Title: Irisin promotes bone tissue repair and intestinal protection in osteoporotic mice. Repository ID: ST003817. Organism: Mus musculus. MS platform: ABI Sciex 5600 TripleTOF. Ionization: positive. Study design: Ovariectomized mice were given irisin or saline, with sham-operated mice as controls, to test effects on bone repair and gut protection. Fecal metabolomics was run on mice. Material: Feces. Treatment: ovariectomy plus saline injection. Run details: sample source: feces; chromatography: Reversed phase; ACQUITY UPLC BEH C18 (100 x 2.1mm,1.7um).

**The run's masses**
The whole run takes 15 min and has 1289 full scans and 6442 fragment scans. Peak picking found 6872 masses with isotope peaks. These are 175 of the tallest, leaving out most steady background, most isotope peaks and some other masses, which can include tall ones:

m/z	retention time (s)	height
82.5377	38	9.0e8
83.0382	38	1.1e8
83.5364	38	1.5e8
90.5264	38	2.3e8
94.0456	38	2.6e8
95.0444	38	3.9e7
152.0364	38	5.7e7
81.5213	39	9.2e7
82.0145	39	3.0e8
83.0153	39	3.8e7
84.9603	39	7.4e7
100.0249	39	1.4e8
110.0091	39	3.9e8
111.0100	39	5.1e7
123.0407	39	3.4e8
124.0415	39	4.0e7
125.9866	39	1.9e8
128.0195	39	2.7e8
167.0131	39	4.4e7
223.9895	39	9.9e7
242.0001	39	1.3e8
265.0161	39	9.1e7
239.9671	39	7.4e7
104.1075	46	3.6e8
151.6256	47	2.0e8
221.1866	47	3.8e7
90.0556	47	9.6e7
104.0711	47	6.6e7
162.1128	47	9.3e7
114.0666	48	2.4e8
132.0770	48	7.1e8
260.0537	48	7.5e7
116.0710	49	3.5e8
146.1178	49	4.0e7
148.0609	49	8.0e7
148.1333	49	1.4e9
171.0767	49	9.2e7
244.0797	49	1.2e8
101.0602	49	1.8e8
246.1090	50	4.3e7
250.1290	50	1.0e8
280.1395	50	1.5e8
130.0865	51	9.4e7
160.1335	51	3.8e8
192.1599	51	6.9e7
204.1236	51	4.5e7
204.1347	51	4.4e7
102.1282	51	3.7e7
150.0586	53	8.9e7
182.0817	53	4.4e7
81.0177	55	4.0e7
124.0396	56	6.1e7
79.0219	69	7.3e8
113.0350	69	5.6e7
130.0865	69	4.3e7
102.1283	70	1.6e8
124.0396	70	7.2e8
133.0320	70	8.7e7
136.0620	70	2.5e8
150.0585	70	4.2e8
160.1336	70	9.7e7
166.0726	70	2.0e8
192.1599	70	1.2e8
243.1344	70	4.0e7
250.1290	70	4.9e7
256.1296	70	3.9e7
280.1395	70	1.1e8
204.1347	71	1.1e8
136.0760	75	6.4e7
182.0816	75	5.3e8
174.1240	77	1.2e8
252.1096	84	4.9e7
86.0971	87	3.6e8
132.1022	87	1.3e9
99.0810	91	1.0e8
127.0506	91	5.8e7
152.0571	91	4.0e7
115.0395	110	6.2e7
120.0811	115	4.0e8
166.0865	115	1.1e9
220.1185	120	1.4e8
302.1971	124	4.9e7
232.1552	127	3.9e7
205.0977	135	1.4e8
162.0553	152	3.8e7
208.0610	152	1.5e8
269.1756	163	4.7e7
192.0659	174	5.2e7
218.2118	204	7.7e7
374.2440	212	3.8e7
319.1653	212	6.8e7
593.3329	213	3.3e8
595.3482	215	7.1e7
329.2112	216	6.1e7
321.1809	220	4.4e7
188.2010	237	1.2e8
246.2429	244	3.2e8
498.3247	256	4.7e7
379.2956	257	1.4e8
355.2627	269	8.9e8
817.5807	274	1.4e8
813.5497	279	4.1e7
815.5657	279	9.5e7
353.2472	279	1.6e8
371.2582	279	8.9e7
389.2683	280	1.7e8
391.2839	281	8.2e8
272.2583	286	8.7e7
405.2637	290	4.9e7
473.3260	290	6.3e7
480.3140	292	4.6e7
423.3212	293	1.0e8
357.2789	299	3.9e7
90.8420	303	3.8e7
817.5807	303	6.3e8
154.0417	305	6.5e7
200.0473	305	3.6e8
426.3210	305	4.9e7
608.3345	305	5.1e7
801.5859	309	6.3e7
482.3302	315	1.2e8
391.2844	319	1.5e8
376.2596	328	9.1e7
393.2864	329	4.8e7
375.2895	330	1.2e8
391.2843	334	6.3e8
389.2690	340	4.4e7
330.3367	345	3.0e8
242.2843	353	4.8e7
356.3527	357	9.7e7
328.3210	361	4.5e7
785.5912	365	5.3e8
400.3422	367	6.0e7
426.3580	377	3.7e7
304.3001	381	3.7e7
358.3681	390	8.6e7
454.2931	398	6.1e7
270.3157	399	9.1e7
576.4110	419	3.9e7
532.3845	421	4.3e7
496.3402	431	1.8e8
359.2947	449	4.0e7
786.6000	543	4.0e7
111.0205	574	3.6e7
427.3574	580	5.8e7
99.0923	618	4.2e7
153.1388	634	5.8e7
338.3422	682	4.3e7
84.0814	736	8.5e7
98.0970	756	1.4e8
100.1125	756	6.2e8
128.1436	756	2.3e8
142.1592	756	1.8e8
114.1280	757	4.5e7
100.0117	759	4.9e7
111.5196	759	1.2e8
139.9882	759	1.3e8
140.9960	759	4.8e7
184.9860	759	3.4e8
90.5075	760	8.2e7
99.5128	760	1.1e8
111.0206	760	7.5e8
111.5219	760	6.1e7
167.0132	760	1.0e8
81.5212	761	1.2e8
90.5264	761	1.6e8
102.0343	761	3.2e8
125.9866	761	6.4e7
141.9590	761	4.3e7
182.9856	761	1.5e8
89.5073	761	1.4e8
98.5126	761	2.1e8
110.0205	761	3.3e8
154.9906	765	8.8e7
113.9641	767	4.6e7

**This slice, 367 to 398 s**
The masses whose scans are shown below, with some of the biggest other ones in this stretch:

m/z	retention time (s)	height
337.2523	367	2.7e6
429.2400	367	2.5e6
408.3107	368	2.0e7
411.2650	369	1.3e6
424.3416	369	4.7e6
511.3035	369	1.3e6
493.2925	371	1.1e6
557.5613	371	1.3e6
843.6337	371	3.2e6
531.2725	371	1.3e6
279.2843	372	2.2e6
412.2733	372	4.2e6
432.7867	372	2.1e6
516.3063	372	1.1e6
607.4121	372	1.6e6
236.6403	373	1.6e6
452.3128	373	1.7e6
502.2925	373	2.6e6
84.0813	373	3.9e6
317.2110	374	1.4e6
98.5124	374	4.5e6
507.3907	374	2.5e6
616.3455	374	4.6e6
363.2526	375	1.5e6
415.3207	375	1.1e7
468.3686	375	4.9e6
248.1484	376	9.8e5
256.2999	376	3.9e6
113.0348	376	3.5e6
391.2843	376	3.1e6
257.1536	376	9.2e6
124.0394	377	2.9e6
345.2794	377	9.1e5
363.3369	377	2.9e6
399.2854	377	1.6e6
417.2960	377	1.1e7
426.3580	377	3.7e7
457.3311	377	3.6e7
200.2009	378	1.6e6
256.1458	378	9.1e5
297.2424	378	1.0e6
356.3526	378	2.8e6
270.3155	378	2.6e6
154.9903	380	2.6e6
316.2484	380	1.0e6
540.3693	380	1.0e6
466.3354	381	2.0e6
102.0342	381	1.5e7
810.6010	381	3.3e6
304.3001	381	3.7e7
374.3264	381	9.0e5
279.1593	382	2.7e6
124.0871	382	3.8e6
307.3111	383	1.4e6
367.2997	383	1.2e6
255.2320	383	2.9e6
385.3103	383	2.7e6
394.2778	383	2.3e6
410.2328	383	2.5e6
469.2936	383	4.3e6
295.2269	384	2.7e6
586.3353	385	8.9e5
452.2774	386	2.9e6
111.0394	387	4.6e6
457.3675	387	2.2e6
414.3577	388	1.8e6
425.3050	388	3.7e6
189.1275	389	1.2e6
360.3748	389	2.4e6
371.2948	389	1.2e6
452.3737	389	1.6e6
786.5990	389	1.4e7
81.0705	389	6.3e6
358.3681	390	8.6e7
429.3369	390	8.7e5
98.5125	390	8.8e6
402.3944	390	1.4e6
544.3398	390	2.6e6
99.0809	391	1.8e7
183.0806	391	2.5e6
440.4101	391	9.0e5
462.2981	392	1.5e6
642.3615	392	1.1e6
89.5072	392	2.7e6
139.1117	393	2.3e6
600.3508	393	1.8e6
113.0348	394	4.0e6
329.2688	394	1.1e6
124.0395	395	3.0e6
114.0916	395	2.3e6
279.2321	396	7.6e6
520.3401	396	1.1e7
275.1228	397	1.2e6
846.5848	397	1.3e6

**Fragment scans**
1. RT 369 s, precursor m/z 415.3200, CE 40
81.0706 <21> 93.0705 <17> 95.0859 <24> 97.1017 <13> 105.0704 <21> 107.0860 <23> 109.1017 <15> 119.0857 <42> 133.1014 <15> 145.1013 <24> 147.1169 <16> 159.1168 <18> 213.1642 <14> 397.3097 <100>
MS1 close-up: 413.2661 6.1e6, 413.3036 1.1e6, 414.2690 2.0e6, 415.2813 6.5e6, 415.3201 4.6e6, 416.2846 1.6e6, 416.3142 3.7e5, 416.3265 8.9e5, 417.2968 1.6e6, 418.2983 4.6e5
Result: Composition C27H43O3+; not identified further. The spectrum may be mixed.
Annotated peaks:
  213.1642 = C16H21+
  159.1168 = C12H15+
  147.1169 = C11H15+
  145.1013 = C11H13+
  133.1014 = C10H13+
  119.0857 = C9H11+
  109.1017 = C8H13+
  107.0860 = C8H11+
  105.0704 = C8H9+
  97.1017 = C7H13+
  95.0859 = C7H11+
  93.0705 = C7H9+
  81.0706 = C6H9+

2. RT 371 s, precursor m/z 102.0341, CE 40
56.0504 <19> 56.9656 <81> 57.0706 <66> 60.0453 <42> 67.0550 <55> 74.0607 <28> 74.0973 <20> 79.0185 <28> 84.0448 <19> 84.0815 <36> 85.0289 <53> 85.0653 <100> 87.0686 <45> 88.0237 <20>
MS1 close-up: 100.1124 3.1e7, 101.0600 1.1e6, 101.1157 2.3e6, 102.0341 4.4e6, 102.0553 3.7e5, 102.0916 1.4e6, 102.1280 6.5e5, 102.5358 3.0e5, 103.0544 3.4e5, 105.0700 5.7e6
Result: No formula scored well. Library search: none.

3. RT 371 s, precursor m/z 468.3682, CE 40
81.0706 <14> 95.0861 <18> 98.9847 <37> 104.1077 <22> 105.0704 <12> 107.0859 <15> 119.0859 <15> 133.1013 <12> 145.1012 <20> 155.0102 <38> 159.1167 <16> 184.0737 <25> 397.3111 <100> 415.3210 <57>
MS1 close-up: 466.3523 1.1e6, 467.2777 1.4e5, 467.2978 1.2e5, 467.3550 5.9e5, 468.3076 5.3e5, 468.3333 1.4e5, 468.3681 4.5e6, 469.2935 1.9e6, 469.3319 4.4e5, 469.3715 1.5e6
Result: Composition C27H50NO5+; not identified further. Class: Steroids and steroid derivatives.
Annotated peaks:
  415.3210 = C27H43O3+ (loss of 2 H2O + NH3)
  397.3111 = C27H41O2+
  159.1167 = C12H15+
  145.1012 = C11H13+
  133.1013 = C10H13+
  119.0859 = C9H11+
  107.0859 = C8H11+
  105.0704 = C8H9+
  95.0861 = C7H11+
  81.0706 = C6H9+

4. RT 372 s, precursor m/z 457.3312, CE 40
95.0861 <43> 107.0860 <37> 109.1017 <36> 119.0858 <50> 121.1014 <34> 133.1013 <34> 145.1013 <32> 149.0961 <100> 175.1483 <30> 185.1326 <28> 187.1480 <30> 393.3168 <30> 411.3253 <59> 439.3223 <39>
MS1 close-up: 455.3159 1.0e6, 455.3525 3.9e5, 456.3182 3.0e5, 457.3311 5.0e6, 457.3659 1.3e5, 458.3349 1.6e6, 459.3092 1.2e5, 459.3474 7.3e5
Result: C29H45O4+; most likely C29H44O4 as [M+H]+. No structure assigned.
Annotated peaks:
  439.3223 = C29H43O3+ (loss of H2O)
  393.3168 = C28H41O+ (loss of CH2O2 + H2O)
  187.1480 = C14H19+
  185.1326 = C14H17+
  175.1483 = C13H19+
  149.0961 = C10H13O+
  145.1013 = C11H13+
  133.1013 = C10H13+
  121.1014 = C9H13+
  119.0858 = C9H11+
  109.1017 = C8H13+
  107.0860 = C8H11+
  95.0861 = C7H11+
Ranked candidates for C29H44O4 [M+H]+:
  30-Norhederagenin, C=C1CCC2(C(=O)O)CCC3(C)C(=CCC4C5(C)CCC(O)C(C)(CO)C5CCC43C)C2C1: 0.11
  CC(C)=CCCC1=C2C(CC3(C)C2CC(O)C2C4(C)CCC(O)C(C)C4CCC23C)OC1=O: 0.04
  other: 0.85

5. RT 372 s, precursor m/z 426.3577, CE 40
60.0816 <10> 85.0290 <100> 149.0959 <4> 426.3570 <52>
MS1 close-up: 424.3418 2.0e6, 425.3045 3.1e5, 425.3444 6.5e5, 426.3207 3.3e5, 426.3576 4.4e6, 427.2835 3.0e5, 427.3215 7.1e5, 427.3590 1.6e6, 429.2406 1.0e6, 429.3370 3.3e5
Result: Composition C25H48NO4+; not identified further.
Annotated peaks:
  426.3570 = C25H48NO4+ precursor
  149.0959 = C10H13O+
  85.0290 = C4H5O2+
  60.0816 = C3H10N+

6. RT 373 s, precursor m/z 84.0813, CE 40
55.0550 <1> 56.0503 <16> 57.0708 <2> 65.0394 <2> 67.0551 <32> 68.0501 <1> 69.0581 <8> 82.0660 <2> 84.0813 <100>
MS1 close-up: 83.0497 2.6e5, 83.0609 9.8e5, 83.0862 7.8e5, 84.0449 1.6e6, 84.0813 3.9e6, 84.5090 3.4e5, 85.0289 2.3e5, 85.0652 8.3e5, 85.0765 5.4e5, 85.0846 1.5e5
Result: C5H10N+; most likely C5H9N as [M+H]+. No structure assigned.
Annotated peaks:
  84.0813 = C5H10N+ precursor
  67.0551 = C5H7+ (loss of NH3)
  57.0708 = C4H9+ (loss of HCN)
  56.0503 = C3H6N+ (loss of C2H4)
  55.0550 = C4H7+ (loss of CH3N)

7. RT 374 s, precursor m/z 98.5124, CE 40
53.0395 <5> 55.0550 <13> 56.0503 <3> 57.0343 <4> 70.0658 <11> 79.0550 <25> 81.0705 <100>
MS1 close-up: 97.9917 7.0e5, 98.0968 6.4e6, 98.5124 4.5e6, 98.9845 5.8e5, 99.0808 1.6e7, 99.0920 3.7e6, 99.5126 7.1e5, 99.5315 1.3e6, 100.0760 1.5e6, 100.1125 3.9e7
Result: No formula scored well. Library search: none. The spectrum may be mixed.

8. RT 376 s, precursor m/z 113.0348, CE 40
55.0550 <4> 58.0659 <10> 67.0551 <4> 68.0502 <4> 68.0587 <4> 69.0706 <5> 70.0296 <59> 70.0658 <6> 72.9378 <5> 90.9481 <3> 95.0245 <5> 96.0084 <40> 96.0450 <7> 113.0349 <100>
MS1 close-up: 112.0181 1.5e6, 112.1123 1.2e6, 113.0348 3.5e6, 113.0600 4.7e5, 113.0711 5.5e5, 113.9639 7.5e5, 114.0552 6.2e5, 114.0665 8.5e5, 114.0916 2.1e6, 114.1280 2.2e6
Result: C4H5N2O2+; most likely C4H4N2O2 as [M+H]+. No structure assigned. Class: Diazines.
Annotated peaks:
  113.0349 = C4H5N2O2+ precursor
  96.0084 = C4H2NO2+ (loss of NH3)
  95.0245 = C4H3N2O+ (loss of H2O)
  70.0296 = C3H4NO+ (loss of HNCO)
Ranked candidates for C4H4N2O2 [M+H]+:
  Uracil, O=c1cc[nH]c(=O)[nH]1: 0.34
  other: 0.66

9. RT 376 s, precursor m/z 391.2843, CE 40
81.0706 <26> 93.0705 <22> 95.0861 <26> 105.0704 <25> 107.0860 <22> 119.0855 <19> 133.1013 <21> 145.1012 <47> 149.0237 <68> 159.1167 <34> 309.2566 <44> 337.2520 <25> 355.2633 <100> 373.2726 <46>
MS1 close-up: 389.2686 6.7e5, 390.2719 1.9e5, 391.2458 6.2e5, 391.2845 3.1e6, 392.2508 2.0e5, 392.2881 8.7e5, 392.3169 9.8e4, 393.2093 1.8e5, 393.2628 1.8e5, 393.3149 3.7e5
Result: Composition C24H39O4+; not identified further. Class: Steroids and steroid derivatives.
Annotated peaks:
  355.2633 = C24H35O2+ (loss of 2 H2O)
  159.1167 = C12H15+
  149.0237 = C8H5O3+
  145.1012 = C11H13+
  133.1013 = C10H13+
  119.0855 = C9H11+
  107.0860 = C8H11+
  105.0704 = C8H9+
  95.0861 = C7H11+
  93.0705 = C7H9+
  81.0706 = C6H9+

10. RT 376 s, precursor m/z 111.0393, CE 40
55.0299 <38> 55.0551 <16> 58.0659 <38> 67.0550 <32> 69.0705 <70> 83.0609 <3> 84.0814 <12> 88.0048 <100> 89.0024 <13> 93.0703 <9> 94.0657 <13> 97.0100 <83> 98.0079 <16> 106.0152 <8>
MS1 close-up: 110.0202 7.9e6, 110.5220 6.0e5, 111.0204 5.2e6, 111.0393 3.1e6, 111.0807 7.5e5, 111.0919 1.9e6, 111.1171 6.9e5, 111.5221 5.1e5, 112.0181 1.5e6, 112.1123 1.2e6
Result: No formula scored well. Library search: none. The spectrum may be mixed.

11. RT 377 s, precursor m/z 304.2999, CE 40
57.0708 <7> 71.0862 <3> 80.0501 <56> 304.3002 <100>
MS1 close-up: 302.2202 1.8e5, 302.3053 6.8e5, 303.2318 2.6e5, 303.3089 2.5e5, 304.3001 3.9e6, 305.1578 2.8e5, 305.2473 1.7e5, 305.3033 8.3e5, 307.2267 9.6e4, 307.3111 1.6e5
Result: [M]+ of C21H38N: Cetylpyridinium, CCCCCCCCCCCCCCCC[n+]1ccccc1, or an isomer much like it.
Annotated peaks:
  304.3002 = C21H38N+ precursor
  80.0501 = C5H6N+
  71.0862 = C5H11+
  57.0708 = C4H9+

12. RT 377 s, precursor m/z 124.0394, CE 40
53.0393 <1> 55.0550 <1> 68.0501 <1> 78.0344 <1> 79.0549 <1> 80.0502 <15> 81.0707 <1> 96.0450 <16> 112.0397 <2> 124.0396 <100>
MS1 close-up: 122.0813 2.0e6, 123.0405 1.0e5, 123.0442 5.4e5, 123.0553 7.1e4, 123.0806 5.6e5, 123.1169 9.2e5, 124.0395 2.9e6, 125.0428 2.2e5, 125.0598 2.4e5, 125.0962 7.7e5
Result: nicotinic acid, C6H5NO2, [M+H]+, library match (level 2). SMILES O=C(O)c1cccnc1 The isomer Isonicotinic acid (O=C(O)c1ccncc1) fits about as well.
Annotated peaks:
  124.0396 = C6H6NO2+ precursor
  96.0450 = C5H6NO+ (loss of CO)
  80.0502 = C5H6N+ (loss of CO2)
  78.0344 = C5H4N+ (loss of CH2O2)
  68.0501 = C4H6N+ (loss of C2O2)
  53.0393 = C4H5+ (loss of C2HNO2)

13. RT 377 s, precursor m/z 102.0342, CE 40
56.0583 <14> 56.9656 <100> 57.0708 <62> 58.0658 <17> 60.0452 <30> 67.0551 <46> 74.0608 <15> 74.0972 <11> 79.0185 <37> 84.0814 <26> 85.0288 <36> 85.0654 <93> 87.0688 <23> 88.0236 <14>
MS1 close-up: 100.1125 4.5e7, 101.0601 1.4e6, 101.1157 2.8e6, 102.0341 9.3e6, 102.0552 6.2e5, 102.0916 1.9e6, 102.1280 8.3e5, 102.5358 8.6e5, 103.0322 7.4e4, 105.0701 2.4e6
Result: No formula scored well. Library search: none.

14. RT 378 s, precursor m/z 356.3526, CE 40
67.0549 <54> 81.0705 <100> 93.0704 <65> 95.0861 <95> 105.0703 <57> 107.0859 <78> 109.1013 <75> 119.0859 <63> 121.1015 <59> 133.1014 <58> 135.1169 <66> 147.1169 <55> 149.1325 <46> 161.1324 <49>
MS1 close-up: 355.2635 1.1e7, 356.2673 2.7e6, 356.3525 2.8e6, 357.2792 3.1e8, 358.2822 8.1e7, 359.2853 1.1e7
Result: Best ion formula, uncertain: C22H46NO2+. The spectrum may be mixed.
Annotated peaks:
  161.1324 = C12H17+
  149.1325 = C11H17+
  147.1169 = C11H15+
  135.1169 = C10H15+
  133.1014 = C10H13+
  121.1015 = C9H13+
  119.0859 = C9H11+
  109.1013 = C8H13+
  107.0859 = C8H11+
  105.0703 = C8H9+
  95.0861 = C7H11+
  93.0704 = C7H9+
  81.0705 = C6H9+
  67.0549 = C5H7+

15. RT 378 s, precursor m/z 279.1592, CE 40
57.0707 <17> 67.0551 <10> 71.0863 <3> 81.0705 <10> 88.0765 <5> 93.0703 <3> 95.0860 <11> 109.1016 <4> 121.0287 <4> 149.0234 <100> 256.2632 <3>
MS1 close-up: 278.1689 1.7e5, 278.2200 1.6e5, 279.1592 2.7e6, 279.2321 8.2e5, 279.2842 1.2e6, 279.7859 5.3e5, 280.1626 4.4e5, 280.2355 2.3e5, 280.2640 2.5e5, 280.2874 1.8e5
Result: Tentative: Dibutyl phthalate (C16H22O4, [M+H]+), CCCCOC(=O)c1ccccc1C(=O)OCCCC, or a close isomer.
Annotated peaks:
  149.0234 = C8H5O3+
  121.0287 = C7H5O2+
  109.1016 = C8H13+
  95.0860 = C7H11+
  81.0705 = C6H9+
  67.0551 = C5H7+
  57.0707 = C4H9+

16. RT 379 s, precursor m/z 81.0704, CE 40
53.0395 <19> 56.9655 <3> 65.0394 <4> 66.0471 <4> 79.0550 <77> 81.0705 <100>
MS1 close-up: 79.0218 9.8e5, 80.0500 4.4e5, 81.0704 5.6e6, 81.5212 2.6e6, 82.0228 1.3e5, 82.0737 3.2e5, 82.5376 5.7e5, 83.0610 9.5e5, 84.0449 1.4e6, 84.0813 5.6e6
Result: Composition C6H9+; not identified further.

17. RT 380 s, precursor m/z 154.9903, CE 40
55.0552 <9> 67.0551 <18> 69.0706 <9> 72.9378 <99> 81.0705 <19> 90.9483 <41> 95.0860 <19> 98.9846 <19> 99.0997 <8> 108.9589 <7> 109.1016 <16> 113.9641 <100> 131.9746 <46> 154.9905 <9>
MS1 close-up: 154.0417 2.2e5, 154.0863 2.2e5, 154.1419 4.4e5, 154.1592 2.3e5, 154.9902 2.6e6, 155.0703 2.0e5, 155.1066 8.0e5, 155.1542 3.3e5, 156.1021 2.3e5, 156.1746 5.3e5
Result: No formula scored well. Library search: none.

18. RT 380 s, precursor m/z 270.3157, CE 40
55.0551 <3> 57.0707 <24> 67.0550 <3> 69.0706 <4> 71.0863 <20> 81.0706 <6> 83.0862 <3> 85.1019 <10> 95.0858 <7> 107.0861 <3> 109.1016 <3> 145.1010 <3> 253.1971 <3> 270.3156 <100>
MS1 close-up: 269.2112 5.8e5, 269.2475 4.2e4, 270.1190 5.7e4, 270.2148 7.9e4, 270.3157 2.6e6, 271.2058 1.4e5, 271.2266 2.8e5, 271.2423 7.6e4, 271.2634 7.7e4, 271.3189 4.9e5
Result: Composition C18H40N+; not identified further.
Annotated peaks:
  270.3156 = C18H40N+ precursor
  85.1019 = C6H13+
  83.0862 = C6H11+
  71.0863 = C5H11+
  69.0706 = C5H9+
  57.0707 = C4H9+
  55.0551 = C4H7+

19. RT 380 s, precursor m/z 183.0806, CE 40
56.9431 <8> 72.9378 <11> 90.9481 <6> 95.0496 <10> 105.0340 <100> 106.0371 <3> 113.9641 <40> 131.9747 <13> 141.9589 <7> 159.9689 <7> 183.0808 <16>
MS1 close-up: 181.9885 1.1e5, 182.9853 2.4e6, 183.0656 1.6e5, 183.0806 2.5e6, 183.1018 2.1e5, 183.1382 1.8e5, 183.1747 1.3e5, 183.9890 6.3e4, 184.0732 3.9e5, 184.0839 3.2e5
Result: [M+H]+ of C13H10O: Benzophenone, O=C(c1ccccc1)c1ccccc1. Class: Benzene and substituted derivatives.
Annotated peaks:
  183.0808 = C13H11O+ precursor
  105.0340 = C7H5O+ benzoyl
  95.0496 = C6H7O+ (loss of C7H4)
Ranked candidates for C13H10O [M+H]+:
  Benzophenone, O=C(c1ccccc1)c1ccccc1: 0.95
  other: 0.05

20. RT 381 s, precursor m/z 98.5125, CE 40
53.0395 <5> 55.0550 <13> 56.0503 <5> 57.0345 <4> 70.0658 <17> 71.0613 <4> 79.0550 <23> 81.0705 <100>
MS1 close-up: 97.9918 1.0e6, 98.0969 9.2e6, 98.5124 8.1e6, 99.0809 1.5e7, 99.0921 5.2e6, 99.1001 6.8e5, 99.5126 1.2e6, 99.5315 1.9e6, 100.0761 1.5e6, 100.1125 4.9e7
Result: No formula scored well. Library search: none. The spectrum may be mixed.

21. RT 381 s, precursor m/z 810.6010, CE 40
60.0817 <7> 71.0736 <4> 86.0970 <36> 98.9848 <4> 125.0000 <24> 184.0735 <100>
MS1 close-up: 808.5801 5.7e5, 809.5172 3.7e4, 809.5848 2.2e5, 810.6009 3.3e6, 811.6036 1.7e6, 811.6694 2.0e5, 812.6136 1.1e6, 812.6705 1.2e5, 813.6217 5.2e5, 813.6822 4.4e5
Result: [M+H]+ of PC 38:4, C46H84NO8P (rule-based lipid annotation). Only the total of carbons and double bonds is known.
Annotated peaks:
  184.0735 = C5H15NO4P+
  125.0000 = C2H6O4P+
  98.9848 = H4O4P+
  86.0970 = C5H12N+
  60.0817 = C3H10N+

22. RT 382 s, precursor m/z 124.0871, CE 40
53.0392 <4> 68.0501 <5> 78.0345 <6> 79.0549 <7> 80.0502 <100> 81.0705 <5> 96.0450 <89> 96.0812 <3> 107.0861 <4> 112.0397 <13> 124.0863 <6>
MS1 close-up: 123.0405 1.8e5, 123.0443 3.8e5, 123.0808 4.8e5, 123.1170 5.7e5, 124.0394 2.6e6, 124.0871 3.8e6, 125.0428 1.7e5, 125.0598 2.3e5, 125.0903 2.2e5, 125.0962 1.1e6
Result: C6H10N3+; most likely C6H9N3 as [M+H]+. No structure assigned.

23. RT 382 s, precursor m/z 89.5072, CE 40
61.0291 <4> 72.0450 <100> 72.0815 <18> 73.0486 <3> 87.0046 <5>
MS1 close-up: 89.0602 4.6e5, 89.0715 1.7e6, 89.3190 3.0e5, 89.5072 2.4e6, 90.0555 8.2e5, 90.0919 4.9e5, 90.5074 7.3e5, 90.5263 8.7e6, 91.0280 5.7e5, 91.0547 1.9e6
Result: No formula scored well. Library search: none. The spectrum may be mixed.

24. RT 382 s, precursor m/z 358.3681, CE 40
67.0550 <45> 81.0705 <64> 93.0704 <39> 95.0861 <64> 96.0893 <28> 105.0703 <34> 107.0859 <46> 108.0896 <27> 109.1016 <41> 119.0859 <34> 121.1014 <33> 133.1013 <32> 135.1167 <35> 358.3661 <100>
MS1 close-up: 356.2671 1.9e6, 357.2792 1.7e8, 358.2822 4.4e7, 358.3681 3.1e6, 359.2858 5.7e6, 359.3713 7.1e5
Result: Composition C22H48NO2+; not identified further. A better scan would help confirm this. The spectrum may be mixed.

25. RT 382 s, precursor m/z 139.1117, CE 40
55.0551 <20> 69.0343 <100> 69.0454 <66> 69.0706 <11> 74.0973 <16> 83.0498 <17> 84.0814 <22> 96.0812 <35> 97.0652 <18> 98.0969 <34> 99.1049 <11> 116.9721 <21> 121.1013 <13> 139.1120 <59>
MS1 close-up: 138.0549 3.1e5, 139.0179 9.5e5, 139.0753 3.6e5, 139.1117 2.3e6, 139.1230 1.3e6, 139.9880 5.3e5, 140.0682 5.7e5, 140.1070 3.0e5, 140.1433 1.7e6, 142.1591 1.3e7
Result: Fragments with one fitting formula: 121.1013 C9H13+, 98.0969 C6H12N+, 97.0652 C6H9O+, 96.0812 C6H10N+, 84.0814 C5H10N+, 83.0498 C5H7O+, 69.0706 C5H9+, 69.0454 C3H5N2+, 69.0343 C4H5O+, 55.0551 C4H7+. Often a marker: 84.0814 (lysine or pipecolate immonium); isomers are possible. No formula scored well. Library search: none. The spectrum may be mixed.

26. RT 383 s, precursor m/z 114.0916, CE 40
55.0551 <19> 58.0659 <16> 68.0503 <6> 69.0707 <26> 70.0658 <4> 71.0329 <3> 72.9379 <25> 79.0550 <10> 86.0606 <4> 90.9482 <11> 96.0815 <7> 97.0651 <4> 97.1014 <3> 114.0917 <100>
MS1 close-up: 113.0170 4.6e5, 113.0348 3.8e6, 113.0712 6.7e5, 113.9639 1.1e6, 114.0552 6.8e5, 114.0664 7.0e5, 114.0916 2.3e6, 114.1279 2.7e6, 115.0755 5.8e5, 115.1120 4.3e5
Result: C6H12NO+; most likely C6H11NO as [M+H]+. No structure assigned. The spectrum may be mixed.
Annotated peaks:
  114.0917 = C6H12NO+ precursor
  97.0651 = C6H9O+ (loss of NH3)
  96.0815 = C6H10N+ (loss of H2O)
  86.0606 = C4H8NO+ (loss of C2H4)
  79.0550 = C6H7+ (loss of H2O + NH3)
  70.0658 = C4H8N+ (loss of C2H4O)
  69.0707 = C5H9+ (loss of CH3NO)
  68.0503 = C4H6N+ (loss of C2H6O)
  58.0659 = C3H8N+ (loss of C3H4O)
  55.0551 = C4H7+ (loss of C2H5NO)
Ranked candidates for C6H11NO [M+H]+:
  Caprolactam, OC1=NCCCCC1: 0.28
  other: 0.72

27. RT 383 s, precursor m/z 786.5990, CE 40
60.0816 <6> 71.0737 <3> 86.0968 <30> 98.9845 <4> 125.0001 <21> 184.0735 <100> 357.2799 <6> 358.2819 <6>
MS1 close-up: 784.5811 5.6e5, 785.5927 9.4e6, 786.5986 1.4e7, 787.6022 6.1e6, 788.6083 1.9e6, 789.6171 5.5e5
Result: Level 3: PC 36:2 | C44H84NO8P | [M+H]+.
Annotated peaks:
  357.2799 = C24H37O2+
  184.0735 = C5H15NO4P+
  125.0001 = C2H6O4P+
  86.0968 = C5H12N+
  60.0816 = C3H10N+

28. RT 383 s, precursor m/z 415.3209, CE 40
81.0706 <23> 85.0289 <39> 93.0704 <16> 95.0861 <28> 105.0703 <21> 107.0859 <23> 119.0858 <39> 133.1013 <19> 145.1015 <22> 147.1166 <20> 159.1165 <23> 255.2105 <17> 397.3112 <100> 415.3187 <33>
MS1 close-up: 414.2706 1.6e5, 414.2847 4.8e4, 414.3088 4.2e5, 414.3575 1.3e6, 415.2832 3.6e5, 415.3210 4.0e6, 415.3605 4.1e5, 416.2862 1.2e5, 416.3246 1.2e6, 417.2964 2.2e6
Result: Composition C27H43O3+; not identified further.
Annotated peaks:
  415.3187 = C27H43O3+ precursor
  397.3112 = C27H41O2+ (loss of H2O)
  159.1165 = C12H15+
  147.1166 = C11H15+
  145.1015 = C11H13+
  133.1013 = C10H13+
  119.0858 = C9H11+
  107.0859 = C8H11+
  105.0703 = C8H9+
  95.0861 = C7H11+
  93.0704 = C7H9+
  85.0289 = C4H5O2+
  81.0706 = C6H9+

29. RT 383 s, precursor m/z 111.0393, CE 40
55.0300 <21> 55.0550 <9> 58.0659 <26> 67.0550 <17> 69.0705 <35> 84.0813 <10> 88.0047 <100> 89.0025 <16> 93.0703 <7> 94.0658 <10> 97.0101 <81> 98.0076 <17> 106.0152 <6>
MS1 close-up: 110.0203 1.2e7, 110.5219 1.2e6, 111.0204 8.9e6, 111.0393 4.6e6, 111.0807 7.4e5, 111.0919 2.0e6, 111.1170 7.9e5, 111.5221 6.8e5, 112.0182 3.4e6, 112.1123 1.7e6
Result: No formula scored well. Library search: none. The spectrum may be mixed.

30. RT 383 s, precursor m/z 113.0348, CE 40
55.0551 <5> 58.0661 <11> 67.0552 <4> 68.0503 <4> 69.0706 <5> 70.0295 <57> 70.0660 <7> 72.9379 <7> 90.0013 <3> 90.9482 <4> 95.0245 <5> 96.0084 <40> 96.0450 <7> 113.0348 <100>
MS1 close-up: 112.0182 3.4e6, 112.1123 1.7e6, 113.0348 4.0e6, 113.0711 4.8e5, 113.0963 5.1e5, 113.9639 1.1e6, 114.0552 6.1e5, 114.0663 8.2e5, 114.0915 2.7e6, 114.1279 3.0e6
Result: C4H5N2O2+; most likely C4H4N2O2 as [M+H]+. No structure assigned.
Annotated peaks:
  113.0348 = C4H5N2O2+ precursor
  96.0084 = C4H2NO2+ (loss of NH3)
  95.0245 = C4H3N2O+ (loss of H2O)
  70.0295 = C3H4NO+ (loss of HNCO)
Ranked candidates for C4H4N2O2 [M+H]+:
  Uracil, O=c1cc[nH]c(=O)[nH]1: 0.34
  other: 0.66

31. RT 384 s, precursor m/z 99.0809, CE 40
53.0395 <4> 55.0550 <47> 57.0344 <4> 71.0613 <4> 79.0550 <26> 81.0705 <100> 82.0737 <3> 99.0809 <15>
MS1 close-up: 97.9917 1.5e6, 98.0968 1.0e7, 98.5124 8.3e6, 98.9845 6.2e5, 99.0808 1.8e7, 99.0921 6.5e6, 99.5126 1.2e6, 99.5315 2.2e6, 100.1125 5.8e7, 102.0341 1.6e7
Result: C6H11O+; most likely C6H10O as [M+H]+. No structure assigned. The spectrum may be mixed.
Annotated peaks:
  99.0809 = C6H11O+ precursor
  81.0705 = C6H9+ (loss of H2O)
  57.0344 = C3H5O+ (loss of C3H6)
  55.0550 = C4H7+ (loss of C2H4O)
Ranked candidates for C6H10O [M+H]+:
  Cyclohexanone, O=C1CCCCC1: 0.18
  3-methylcyclopentanone, CC1CCC(=O)C1: 0.08
  4-hexen-3-one, CC=CC(=O)CC: 0.07
  other: 0.67

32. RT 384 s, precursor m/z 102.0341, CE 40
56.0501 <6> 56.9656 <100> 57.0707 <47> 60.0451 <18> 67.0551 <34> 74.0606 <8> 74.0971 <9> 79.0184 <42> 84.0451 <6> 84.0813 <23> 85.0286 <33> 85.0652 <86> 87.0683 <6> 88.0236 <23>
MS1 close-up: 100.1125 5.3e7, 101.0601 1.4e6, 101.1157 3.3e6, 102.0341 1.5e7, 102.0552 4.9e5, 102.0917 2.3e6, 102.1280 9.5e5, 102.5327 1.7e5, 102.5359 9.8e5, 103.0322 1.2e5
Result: No formula scored well. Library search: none.

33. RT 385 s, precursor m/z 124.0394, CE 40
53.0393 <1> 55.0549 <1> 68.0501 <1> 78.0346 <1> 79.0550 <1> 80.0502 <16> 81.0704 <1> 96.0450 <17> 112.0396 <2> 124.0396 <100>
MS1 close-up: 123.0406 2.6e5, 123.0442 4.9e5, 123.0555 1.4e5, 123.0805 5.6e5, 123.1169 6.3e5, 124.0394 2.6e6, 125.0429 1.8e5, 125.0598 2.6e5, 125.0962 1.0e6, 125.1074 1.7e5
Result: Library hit: nicotinic acid; C6H5NO2; [M+H]+; O=C(O)c1cccnc1. The spectrum does not separate it from Isonicotinic acid (O=C(O)c1ccncc1).
Annotated peaks:
  124.0396 = C6H6NO2+ precursor
  96.0450 = C5H6NO+ (loss of CO)
  80.0502 = C5H6N+ (loss of CO2)
  78.0346 = C5H4N+ (loss of CH2O2)
  68.0501 = C4H6N+ (loss of C2O2)
  53.0393 = C4H5+ (loss of C2HNO2)

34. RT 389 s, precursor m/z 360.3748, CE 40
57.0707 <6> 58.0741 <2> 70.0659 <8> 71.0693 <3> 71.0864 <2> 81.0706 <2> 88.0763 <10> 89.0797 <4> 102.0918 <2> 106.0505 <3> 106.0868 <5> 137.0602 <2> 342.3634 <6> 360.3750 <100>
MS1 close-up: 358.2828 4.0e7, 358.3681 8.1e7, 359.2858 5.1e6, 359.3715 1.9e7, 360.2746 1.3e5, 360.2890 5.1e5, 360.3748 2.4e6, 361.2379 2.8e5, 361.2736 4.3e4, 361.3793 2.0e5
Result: Best ion formula, uncertain: C22H48NO2+. The selected precursor is its M+2 isotope peak.

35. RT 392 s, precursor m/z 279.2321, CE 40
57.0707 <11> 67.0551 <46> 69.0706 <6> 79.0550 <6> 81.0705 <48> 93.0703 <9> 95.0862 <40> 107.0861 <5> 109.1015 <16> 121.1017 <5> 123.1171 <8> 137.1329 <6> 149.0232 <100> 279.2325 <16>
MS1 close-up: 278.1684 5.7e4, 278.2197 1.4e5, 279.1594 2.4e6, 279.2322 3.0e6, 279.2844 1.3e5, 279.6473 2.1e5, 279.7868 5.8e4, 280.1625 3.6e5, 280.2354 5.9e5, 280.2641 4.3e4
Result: Composition C18H31O2+; not identified further.
Annotated peaks:
  279.2325 = C18H31O2+ precursor
  137.1329 = C10H17+
  123.1171 = C9H15+
  121.1017 = C9H13+
  109.1015 = C8H13+
  107.0861 = C8H11+
  95.0862 = C7H11+
  93.0703 = C7H9+
  81.0705 = C6H9+
  79.0550 = C6H7+
  69.0706 = C5H9+
  67.0551 = C5H7+
  57.0707 = C4H9+

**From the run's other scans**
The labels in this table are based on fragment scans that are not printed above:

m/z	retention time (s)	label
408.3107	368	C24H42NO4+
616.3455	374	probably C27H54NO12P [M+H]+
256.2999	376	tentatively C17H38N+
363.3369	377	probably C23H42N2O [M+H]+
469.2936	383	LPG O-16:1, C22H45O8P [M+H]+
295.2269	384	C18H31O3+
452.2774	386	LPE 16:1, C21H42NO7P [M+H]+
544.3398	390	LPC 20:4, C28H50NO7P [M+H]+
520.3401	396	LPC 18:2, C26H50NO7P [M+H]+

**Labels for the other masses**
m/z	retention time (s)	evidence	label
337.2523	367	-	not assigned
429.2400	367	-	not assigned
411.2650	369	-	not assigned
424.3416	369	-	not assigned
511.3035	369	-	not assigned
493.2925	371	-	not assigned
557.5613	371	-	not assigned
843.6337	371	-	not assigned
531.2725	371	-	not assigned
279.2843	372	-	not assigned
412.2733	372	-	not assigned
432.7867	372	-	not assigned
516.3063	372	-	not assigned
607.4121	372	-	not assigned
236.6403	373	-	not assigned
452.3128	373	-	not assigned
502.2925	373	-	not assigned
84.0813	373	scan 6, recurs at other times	probably C5H9N [M+H]+ (perhaps background, or a peak's tail)
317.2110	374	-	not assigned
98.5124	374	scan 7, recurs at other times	not assigned (perhaps background, or a peak's tail)
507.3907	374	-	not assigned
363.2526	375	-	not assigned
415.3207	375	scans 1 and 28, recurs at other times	C27H43O3+ (the spectrum may be mixed) (perhaps background, or a peak's tail)
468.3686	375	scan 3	C27H50NO5+
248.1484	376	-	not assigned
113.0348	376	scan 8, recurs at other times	probably C4H4N2O2 [M+H]+ (perhaps background, or a peak's tail)
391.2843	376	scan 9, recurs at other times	C24H39O4+ (perhaps background, or a peak's tail)
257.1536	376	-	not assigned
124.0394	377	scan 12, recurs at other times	putatively nicotinic acid or an isomer, C6H5NO2 [M+H]+ (perhaps background, or a peak's tail)
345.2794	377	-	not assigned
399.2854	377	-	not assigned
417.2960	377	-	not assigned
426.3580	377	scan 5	C25H48NO4+
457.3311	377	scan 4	probably C29H44O4 [M+H]+
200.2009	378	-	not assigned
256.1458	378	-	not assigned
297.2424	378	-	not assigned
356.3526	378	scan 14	tentatively C22H46NO2+ (the spectrum may be mixed)
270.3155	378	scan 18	C18H40N+
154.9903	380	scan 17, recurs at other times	not assigned (perhaps background, or a peak's tail)
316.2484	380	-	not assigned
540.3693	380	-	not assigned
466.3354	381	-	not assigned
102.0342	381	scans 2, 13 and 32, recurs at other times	not assigned (perhaps background, or a peak's tail)
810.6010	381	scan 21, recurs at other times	PC 38:4, C46H84NO8P [M+H]+ (perhaps background, or a peak's tail)
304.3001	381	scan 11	Cetylpyridinium or an isomer, C21H38N [M]+, usually a lab contaminant
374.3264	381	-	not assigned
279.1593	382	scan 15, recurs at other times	tentatively Dibutyl phthalate or an isomer, C16H22O4 [M+H]+, usually a lab contaminant (perhaps background, or a peak's tail)
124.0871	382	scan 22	probably C6H9N3 [M+H]+
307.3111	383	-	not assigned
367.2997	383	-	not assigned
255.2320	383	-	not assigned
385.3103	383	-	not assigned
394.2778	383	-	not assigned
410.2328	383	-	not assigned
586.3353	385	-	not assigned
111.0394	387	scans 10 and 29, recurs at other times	not assigned (perhaps background, or a peak's tail)
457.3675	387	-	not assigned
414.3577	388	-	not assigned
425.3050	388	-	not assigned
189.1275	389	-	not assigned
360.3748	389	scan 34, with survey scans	probably an isotope peak of 358.3681
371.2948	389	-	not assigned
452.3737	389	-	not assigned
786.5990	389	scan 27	PC 36:2, C44H84NO8P [M+H]+
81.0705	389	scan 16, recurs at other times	probably C6H9+ (perhaps background, or a peak's tail)
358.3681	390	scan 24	probably C22H48NO2+ (the spectrum may be mixed)
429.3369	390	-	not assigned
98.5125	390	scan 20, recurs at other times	not assigned (perhaps background, or a peak's tail)
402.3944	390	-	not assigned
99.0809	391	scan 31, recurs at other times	probably C6H10O [M+H]+ (the spectrum may be mixed) (perhaps background, or a peak's tail)
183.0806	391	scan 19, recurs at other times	Benzophenone, C13H10O [M+H]+, usually a lab contaminant (perhaps background, or a peak's tail)
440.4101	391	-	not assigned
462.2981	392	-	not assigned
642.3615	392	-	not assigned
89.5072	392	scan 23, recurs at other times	not assigned (perhaps background, or a peak's tail)
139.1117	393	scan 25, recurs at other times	not assigned (perhaps background, or a peak's tail)
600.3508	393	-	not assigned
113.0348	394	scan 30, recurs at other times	probably C4H4N2O2 [M+H]+ (perhaps background, or a peak's tail)
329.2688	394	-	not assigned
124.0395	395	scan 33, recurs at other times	putatively nicotinic acid or an isomer, C6H5NO2 [M+H]+ (perhaps background, or a peak's tail)
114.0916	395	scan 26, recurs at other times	probably C6H11NO [M+H]+ (the spectrum may be mixed) (perhaps background, or a peak's tail)
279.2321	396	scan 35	C18H31O2+
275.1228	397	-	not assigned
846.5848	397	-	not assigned